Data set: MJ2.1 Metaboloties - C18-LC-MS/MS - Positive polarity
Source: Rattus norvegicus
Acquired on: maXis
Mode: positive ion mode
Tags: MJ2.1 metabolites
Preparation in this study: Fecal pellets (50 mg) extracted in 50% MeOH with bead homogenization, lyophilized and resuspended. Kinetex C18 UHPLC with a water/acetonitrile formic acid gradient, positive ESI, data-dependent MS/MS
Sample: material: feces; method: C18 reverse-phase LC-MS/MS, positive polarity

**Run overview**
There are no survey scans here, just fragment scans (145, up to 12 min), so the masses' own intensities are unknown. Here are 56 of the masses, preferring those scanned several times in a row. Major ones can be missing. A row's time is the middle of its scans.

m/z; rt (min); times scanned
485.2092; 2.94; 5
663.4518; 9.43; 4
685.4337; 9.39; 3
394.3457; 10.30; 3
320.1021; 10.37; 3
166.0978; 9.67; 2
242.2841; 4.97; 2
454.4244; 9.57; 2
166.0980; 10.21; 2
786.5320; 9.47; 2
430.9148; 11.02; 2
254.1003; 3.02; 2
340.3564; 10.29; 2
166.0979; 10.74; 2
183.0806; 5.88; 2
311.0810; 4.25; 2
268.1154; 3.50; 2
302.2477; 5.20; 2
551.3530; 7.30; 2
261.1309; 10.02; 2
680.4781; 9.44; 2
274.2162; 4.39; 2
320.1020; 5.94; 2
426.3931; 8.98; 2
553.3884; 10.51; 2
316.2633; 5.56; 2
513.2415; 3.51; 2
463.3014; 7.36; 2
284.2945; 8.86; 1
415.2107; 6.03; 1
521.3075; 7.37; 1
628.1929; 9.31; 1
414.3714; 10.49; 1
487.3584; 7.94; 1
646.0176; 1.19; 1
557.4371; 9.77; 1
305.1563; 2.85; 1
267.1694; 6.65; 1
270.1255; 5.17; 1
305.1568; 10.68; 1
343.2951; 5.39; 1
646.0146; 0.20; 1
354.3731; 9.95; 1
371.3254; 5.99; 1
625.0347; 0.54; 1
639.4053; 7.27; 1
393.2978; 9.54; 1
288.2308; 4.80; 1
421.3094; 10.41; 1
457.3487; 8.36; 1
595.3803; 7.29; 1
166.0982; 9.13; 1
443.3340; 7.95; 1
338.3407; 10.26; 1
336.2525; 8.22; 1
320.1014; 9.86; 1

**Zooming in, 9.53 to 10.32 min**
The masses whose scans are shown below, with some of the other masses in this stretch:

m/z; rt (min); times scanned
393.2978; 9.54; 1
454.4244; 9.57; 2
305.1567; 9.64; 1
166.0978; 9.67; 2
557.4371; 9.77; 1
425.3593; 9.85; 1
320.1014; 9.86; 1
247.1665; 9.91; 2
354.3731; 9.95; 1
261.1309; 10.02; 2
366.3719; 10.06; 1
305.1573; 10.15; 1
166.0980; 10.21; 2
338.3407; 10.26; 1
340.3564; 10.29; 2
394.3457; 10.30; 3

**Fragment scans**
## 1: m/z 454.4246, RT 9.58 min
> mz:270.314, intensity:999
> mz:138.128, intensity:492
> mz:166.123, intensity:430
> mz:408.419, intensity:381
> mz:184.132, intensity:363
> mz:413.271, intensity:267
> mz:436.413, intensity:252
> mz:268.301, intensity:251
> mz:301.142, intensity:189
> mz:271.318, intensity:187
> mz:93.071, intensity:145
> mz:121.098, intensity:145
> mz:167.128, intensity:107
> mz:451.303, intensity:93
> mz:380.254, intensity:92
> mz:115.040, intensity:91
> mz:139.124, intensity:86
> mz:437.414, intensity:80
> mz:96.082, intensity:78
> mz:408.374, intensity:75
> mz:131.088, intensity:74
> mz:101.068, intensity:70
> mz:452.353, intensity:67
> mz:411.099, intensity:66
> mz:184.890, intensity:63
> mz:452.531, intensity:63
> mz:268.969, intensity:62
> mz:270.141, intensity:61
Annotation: Tentatively 10-(octadecylamino)-10-oxodecanoic acid, CCCCCCCCCCCCCCCCCCNC(=O)CCCCCCCCC(=O)O or a related isomer (C28H55NO3, [M+H]+). A better scan would help confirm this. Estimated probability 0.66.
Peaks: m/z 408.419 C27H54NO+ loss of CH2O2; m/z 270.314 C18H40N+ loss of C10H16O3; m/z 268.301 C18H38N+ loss of C10H18O3; m/z 184.132 C10H18NO2+; m/z 166.123 C10H16NO+; m/z 138.128 C9H16N+; m/z 96.082 C6H10N+

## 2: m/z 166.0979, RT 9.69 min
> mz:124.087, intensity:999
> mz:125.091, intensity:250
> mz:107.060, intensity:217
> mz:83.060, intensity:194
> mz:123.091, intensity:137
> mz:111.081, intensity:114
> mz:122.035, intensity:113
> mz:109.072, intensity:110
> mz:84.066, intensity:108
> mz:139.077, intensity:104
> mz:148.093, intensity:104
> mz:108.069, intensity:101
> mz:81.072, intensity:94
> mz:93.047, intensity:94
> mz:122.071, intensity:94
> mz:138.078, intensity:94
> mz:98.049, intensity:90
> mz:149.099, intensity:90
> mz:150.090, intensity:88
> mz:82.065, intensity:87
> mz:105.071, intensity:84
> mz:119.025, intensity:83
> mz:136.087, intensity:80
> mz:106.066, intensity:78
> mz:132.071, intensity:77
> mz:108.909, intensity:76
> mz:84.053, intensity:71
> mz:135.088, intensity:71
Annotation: Tentative composition C8H12N3O+. Estimated probability 0.55.
Peaks: m/z 136.087 C7H10N3+ loss of CH2O; m/z 124.087 C6H10N3+ loss of C2H2O; m/z 123.091 C7H11N2+ loss of HNCO; m/z 122.071 C6H8N3+ loss of C2H4O; m/z 122.035 C5H4N3O+ loss of C3H8; m/z 111.081 C7H11O+ loss of CHN3; m/z 107.060 C6H7N2+ loss of C2H5NO; m/z 106.066 C7H8N+ loss of CH4N2O; m/z 83.060 C4H7N2+ loss of C4H5NO; m/z 82.065 C5H8N+ loss of C3H4N2O

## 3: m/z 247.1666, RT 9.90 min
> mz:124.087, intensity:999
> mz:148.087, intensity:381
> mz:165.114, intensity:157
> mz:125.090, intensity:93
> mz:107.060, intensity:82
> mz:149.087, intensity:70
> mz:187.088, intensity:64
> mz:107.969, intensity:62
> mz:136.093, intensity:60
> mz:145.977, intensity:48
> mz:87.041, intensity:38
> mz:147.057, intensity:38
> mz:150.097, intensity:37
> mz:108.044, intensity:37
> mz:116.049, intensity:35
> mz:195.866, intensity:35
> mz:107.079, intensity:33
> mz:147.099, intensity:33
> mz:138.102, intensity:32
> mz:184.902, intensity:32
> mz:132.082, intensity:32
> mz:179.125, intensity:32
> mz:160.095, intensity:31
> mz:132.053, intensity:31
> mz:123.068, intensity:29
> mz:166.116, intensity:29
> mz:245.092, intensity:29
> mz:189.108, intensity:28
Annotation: Ion formula C12H19N6+; adduct and structure open. A better scan would help confirm this. Estimated probability 0.96.
Peaks: m/z 165.114 C8H13N4+ loss of C4H6N2; m/z 148.087 C8H10N3+ loss of C4H9N3; m/z 124.087 C6H10N3+ loss of C6H9N3; m/z 107.060 C6H7N2+ loss of C6H12N4

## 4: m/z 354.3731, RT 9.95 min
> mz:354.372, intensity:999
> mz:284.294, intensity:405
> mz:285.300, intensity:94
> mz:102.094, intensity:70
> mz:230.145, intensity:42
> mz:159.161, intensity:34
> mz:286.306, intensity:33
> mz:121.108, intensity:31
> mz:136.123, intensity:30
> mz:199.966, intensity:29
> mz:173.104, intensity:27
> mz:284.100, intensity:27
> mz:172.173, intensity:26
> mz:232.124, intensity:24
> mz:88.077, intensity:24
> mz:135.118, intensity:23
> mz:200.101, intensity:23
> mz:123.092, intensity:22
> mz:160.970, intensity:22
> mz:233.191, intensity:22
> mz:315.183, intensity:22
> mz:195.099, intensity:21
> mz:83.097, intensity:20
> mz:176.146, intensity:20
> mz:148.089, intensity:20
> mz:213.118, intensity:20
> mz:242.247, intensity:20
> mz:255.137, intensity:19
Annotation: C23H48NO+; most likely C23H47NO as [M+H]+. No structure assigned. Estimated probability 0.77.
Peaks: m/z 354.372 C23H48NO+ (precursor); m/z 284.294 C18H38NO+ loss of C5H10; m/z 242.247 C15H32NO+ loss of C8H16
Structure candidates for C23H47NO [M+H]+, most likely first: N-(3-methylbutyl)octadecanamide, CCCCCCCCCCCCCCCCCC(=O)NCCC(C)C, p=5%; amylamine-C18:0, CCCCCCCCCCCCCCCCCC(=O)NCCCCC, p=5%; something else, p=90%

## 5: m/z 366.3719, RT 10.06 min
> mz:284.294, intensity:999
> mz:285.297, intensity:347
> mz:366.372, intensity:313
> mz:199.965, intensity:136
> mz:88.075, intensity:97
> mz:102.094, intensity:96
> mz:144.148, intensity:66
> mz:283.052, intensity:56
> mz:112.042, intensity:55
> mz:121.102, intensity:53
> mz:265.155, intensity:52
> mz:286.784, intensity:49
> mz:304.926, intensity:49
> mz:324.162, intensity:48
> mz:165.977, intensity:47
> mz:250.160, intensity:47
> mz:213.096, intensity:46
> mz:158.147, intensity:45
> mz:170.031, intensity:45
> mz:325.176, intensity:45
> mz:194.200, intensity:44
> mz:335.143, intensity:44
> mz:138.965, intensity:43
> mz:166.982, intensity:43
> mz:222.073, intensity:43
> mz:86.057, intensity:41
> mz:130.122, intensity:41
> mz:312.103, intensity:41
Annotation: Ion formula C24H48NO+; adduct and structure open. Estimated probability 0.95.
Peaks: m/z 366.372 C24H48NO+ (precursor); m/z 284.294 C18H38NO+ loss of C6H10; m/z 130.122 C7H16NO+; m/z 121.102 C9H13+; m/z 88.075 C4H10NO+

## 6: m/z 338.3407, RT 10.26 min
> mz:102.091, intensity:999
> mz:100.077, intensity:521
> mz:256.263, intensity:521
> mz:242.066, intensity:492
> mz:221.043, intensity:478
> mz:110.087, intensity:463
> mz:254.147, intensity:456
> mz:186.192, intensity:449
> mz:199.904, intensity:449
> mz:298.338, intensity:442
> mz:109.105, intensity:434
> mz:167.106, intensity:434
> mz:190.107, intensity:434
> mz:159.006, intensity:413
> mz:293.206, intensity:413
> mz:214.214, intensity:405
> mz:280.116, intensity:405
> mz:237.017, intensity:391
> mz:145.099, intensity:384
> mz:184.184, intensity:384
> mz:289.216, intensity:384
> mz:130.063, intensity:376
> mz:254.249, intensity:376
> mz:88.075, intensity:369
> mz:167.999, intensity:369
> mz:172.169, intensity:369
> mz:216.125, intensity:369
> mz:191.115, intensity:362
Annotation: Tentative composition C22H44NO+. This spectrum alone may not be enough to confirm it. Much of the strong signal is not assigned to this ion.

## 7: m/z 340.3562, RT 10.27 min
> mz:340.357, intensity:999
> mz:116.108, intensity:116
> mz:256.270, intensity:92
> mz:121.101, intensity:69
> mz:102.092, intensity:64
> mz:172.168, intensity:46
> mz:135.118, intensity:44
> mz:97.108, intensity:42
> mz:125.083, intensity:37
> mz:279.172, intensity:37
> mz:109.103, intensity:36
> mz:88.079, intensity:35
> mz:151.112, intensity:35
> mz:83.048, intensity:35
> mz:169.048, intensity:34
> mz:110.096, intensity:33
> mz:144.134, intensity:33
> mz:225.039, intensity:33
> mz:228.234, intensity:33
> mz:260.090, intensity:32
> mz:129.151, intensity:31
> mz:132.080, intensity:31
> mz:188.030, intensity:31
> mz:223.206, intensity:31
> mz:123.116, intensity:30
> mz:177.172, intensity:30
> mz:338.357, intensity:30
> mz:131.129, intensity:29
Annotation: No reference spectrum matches. No confident formula. By mass alone: 132.080 C9H10N+, 131.129 C5H15N4+, 123.116 C9H15+, 121.101 C9H13+, 116.108 C6H14NO+, 110.096 C7H12N+, 102.092 C5H12NO+.

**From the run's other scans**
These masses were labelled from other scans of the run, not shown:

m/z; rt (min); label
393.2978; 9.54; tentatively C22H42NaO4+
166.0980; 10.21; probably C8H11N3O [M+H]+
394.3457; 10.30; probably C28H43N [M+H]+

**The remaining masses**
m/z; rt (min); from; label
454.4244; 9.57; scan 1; tentatively 10-(octadecylamino)-10-oxodecanoic acid or an isomer, C28H55NO3 [M+H]+, usually a lab contaminant
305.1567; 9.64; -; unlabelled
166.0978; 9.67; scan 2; tentatively C8H12N3O+
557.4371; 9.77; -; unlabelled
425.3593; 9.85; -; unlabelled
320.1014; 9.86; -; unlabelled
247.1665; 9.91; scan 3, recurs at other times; probably C12H19N6+ (perhaps background, or a peak's tail)
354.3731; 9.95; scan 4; probably C23H47NO [M+H]+
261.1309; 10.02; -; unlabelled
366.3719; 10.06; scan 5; C24H48NO+
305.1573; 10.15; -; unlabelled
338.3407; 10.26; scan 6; tentatively C22H44NO+ (the spectrum may be mixed)
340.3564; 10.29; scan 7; unlabelled